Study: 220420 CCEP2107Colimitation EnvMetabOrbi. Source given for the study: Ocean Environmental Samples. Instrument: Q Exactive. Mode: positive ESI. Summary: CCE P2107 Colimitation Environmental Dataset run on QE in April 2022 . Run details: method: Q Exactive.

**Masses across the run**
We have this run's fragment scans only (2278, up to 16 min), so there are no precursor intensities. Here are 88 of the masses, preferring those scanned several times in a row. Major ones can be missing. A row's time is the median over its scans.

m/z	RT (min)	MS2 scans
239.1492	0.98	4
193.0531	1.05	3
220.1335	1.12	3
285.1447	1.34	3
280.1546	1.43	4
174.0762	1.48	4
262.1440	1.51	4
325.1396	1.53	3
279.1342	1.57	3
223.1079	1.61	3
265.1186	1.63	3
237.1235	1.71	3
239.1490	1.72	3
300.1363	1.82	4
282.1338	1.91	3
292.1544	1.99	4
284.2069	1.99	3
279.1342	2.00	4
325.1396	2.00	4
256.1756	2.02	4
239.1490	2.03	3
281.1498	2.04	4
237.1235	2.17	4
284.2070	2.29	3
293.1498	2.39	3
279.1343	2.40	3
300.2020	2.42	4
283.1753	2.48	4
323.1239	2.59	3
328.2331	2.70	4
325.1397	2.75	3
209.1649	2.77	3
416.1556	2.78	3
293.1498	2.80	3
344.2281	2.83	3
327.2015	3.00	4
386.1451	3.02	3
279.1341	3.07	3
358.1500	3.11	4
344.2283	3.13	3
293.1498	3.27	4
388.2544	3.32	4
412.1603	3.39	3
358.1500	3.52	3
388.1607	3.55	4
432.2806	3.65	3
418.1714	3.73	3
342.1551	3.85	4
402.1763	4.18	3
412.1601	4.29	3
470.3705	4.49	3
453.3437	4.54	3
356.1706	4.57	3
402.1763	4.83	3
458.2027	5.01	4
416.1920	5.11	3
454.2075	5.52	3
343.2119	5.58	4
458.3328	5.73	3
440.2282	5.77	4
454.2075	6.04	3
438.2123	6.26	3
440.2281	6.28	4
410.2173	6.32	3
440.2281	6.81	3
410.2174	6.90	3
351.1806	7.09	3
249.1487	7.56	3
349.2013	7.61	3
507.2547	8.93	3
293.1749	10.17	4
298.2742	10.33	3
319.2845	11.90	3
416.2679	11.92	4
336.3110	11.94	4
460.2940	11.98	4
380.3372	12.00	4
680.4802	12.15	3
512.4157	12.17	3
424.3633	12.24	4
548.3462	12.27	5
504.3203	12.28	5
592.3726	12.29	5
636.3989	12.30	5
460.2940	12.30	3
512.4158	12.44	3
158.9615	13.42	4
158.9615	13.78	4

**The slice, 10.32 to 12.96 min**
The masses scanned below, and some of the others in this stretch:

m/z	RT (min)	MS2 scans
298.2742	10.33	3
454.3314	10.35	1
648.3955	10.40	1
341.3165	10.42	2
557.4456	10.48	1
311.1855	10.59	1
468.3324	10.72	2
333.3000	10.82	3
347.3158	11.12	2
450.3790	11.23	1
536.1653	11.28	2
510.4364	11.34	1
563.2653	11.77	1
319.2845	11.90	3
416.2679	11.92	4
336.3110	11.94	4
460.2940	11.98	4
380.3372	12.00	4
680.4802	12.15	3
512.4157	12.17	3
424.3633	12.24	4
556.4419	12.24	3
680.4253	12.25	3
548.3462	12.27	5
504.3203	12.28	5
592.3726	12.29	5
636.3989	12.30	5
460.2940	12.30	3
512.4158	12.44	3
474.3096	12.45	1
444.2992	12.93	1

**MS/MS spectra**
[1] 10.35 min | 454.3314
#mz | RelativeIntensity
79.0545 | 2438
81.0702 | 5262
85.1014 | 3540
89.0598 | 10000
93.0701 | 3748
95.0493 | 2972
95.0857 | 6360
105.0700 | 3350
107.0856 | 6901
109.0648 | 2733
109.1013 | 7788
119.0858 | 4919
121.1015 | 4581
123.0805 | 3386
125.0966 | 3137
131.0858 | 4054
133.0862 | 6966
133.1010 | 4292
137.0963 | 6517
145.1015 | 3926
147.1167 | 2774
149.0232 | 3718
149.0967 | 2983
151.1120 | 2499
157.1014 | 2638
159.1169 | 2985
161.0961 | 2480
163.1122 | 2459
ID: Best ion formula, uncertain: C29H44NO3+.
Peaks: 163.1122 C11H15O+; 161.0961 C11H13O+; 159.1169 C12H15+; 157.1014 C12H13+; 151.1120 C10H15O+; 149.0967 C10H13O+; 149.0232 C8H5O3+; 147.1167 C11H15+; 145.1015 C11H13+; 137.0963 C9H13O+; 133.1010 C10H13+; 131.0858 C10H11+; 125.0966 C8H13O+; 123.0805 C8H11O+; 121.1015 C9H13+; 119.0858 C9H11+; 109.1013 C8H13+; 109.0648 C7H9O+; 107.0856 C8H11+; 105.0700 C8H9+; 95.0857 C7H11+; 95.0493 C6H7O+; 93.0701 C7H9+; 85.1014 C6H13+; 81.0702 C6H9+; 79.0545 C6H7+

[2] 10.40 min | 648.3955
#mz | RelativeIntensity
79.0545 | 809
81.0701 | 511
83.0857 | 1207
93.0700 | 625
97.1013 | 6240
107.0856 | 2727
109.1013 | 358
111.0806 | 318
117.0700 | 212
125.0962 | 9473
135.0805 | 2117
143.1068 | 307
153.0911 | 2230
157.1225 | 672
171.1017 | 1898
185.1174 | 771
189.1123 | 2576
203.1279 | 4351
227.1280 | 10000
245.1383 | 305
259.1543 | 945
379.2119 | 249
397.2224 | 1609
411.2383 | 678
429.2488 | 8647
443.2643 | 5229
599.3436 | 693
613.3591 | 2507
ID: Likely formula C32H54O12 ([M+NH4]+, ion C32H58NO12+).
Peaks: 613.3591 C32H53O11+; 599.3436 C31H51O11+; 443.2643 C23H39O8+; 429.2488 C22H37O8+; 411.2383 C22H35O7+; 397.2224 C21H33O7+; 259.1543 C13H23O5+; 227.1280 C12H19O4+; 203.1279 C10H19O4+; 189.1123 C9H17O4+; 185.1174 C10H17O3+; 171.1017 C9H15O3+; 157.1225 C9H17O2+; 153.0911 C9H13O2+; 135.0805 C9H11O+; 125.0962 C8H13O+; 107.0856 C8H11+; 97.1013 C7H13+; 93.0700 C7H9+; 83.0857 C6H11+; 81.0701 C6H9+; 79.0545 C6H7+

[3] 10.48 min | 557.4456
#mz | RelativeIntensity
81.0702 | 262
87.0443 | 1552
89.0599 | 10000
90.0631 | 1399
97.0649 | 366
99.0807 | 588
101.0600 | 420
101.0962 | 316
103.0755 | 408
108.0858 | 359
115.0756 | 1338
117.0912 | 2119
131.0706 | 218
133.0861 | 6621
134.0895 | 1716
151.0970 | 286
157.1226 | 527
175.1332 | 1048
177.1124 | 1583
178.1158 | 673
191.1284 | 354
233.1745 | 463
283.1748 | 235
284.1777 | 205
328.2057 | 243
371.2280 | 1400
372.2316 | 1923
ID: [M+NH4]+ of C28H58O9; probably Octaethylene glycol monododecyl ether, CCCCCCCCCCCCOCCOCCOCCOCCOCCOCCOCCOCCO or a near isomer. Likely class: Organooxygen compounds. The selected precursor is its M+1 isotope peak.

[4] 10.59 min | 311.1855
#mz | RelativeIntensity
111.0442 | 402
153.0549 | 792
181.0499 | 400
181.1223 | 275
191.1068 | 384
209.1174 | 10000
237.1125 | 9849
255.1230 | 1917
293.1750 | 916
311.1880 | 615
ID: Likely formula C17H26O5 ([M+H]+, ion C17H27O5+).
Peaks: 311.1880 precursor; 293.1750 C17H25O4+; 255.1230 C13H19O5+; 237.1125 C13H17O4+; 209.1174 C12H17O3+; 181.0499 C9H9O4+; 153.0549 C8H9O3+; 111.0442 C6H7O2+

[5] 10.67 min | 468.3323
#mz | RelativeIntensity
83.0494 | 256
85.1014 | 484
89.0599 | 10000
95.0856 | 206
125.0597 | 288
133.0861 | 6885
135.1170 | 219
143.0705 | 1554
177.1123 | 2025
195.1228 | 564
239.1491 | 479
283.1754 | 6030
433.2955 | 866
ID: Best ion formula, uncertain: C26H46NO6+.
Peaks: 433.2955 C26H41O5+; 239.1491 C10H23O6+; 195.1228 C8H19O5+; 143.0705 C7H11O3+; 85.1014 C6H13+

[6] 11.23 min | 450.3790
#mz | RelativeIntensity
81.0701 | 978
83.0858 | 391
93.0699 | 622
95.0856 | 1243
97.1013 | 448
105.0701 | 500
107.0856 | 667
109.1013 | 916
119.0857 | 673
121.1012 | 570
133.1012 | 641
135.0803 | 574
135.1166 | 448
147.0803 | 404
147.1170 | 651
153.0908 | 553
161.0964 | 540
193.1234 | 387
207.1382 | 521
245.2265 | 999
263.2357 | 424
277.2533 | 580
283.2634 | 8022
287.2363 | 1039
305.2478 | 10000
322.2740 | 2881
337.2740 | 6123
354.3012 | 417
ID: Composition C24H52NO6+; not identified further. Much of the strong signal is not assigned to this ion.

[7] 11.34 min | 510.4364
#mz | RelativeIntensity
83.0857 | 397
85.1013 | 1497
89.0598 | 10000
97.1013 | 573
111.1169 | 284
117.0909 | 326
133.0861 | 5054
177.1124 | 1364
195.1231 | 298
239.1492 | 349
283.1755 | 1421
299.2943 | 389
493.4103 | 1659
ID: [M+NH4]+ of C27H56O7; a weak lead is CCCCCCCCCCCCCCCOCCOCCOCCOCCOCCOCCO or something close to it. Likely class: Organooxygen compounds.
Peaks: 493.4103 C27H57O7+; 283.1755 C12H27O7+; 97.1013 C7H13+; 85.1013 C6H13+

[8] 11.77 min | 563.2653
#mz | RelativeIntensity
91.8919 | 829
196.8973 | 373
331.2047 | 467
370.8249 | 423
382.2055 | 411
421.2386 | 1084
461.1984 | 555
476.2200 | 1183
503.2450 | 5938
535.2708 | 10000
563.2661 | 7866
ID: Best ion formula, uncertain: C34H35N4O4+. Likely class: Tetrapyrroles and derivatives.
Ranked candidates for C34H34N4O4 [M+H]+: C=CC1=C(C)c2cc3[nH]c(cc4nc(cc5[nH]c(cc1n2)c(C)c5CCC(=O)O)C(CCOC=O)=C4C)c(C)c3C=C, p=0.20; other, p=0.80
Peaks: 563.2661 precursor; 535.2708 C33H35N4O3+; 503.2450 C32H31N4O2+; 476.2200 C30H28N4O2+•; 461.1984 C29H25N4O2+

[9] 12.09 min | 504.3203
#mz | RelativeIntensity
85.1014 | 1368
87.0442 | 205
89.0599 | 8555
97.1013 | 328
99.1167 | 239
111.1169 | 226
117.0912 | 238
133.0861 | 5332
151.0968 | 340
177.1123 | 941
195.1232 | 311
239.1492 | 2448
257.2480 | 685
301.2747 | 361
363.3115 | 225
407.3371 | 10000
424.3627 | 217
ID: [M+NH4]+ of C22H46O9S; probably C12-alkyl-5-ethoxy-sulfate, CCCCCCCCCCCCOCCOCCOCCOCCOCCOS(=O)(=O)O or a near isomer. Likely class: Organic sulfuric acids and derivatives.
Peaks: 407.3371 C22H47O6+; 257.2480 C16H33O2+; 239.1492 C10H23O6+; 177.1123 C8H17O4+; 133.0861 C6H13O3+; 89.0599 C4H9O2+; 85.1014 C6H13+

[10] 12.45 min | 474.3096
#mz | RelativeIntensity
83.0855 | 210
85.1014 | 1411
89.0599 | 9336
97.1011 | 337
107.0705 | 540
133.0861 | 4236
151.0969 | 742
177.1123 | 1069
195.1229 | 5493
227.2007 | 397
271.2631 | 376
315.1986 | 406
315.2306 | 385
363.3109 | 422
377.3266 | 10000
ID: [M+NH4]+ of C21H44O8S; a weak lead is CCCCCCCCCCCCCOCCOCCOCCOCCOS(=O)(=O)O or something close to it. Likely class: Organic sulfuric acids and derivatives.
Peaks: 377.3266 C21H45O5+; 363.3109 C20H43O5+; 195.1229 C8H19O5+; 177.1123 C8H17O4+; 151.0969 C6H15O4+; 133.0861 C6H13O3+; 107.0705 C4H11O3+; 89.0599 C4H9O2+; 85.1014 C6H13+

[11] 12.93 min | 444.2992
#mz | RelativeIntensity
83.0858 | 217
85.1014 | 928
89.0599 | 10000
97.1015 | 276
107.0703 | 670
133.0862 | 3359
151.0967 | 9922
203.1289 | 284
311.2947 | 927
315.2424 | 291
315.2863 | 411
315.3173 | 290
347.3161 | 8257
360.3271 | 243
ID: [M+NH4]+ of C20H42O7S; probably 2-[2-(2-tetradecoxyethoxy)ethoxy]ethyl hydrogen sulfate, CCCCCCCCCCCCCCOCCOCCOCCOS(=O)(=O)O or a near isomer. Likely class: Organic sulfuric acids and derivatives.
Peaks: 347.3161 C20H43O4+; 151.0967 C6H15O4+; 133.0862 C6H13O3+; 107.0703 C4H11O3+; 89.0599 C4H9O2+; 85.1014 C6H13+

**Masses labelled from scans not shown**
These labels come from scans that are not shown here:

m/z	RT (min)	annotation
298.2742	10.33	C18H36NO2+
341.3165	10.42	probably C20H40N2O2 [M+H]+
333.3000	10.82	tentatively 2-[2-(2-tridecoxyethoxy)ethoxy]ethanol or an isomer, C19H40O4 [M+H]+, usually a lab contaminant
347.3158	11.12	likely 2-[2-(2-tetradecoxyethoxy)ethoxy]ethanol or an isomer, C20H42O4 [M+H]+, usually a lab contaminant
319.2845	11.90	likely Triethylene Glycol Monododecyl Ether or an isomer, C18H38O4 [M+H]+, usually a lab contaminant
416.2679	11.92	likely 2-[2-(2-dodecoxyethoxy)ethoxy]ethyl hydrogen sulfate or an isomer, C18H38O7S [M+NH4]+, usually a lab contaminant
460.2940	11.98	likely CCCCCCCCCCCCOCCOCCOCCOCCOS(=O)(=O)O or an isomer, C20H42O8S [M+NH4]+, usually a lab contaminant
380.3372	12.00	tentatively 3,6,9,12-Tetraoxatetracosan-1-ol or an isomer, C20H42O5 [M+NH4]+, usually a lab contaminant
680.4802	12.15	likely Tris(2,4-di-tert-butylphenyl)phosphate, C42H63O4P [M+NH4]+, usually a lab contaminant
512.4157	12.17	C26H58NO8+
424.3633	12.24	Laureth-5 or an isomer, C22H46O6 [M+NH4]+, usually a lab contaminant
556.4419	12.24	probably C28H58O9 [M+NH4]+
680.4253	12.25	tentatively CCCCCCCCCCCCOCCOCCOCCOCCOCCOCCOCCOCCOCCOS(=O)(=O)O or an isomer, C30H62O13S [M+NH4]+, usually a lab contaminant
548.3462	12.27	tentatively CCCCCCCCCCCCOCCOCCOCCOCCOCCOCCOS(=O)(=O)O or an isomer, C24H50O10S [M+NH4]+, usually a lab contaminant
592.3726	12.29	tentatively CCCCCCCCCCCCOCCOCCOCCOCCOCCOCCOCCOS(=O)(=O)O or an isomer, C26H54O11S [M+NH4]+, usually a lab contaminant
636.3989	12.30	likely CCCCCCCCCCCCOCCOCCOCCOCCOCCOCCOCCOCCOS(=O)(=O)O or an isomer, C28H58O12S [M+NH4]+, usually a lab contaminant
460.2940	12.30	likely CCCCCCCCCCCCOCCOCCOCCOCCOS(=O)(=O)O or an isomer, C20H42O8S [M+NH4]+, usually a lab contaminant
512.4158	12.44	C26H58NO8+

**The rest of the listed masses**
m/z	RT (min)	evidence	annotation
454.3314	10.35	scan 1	tentatively C29H44NO3+
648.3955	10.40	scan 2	probably C32H54O12 [M+NH4]+
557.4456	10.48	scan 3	perhaps an isotope peak of C28H62NO9+
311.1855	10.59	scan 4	probably C17H26O5 [M+H]+
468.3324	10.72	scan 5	tentatively C26H46NO6+
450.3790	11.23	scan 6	probably C24H52NO6+ (the spectrum may be mixed)
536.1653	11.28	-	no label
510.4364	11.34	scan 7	tentatively CCCCCCCCCCCCCCCOCCOCCOCCOCCOCCOCCO or an isomer, C27H56O7 [M+NH4]+, usually a lab contaminant
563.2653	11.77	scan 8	tentatively C34H35N4O4+
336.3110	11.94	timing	probably [M+NH4]+ of the molecule that gives 319.2845 (likely Triethylene Glycol Monododecyl Ether or an isomer), usually a lab contaminant
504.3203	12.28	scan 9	likely C12-alkyl-5-ethoxy-sulfate or an isomer, C22H46O9S [M+NH4]+, usually a lab contaminant
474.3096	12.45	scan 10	tentatively CCCCCCCCCCCCCOCCOCCOCCOCCOS(=O)(=O)O or an isomer, C21H44O8S [M+NH4]+, usually a lab contaminant
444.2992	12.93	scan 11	likely 2-[2-(2-tetradecoxyethoxy)ethoxy]ethyl hydrogen sulfate or an isomer, C20H42O7S [M+NH4]+, usually a lab contaminant

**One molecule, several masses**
- At 11.90 min, 2 masses probably come from one molecule, likely Triethylene Glycol Monododecyl Ether or an isomer (C18H38O4), usually a lab contaminant: 319.2845 [M+H]+ and 336.3110 [M+NH4]+.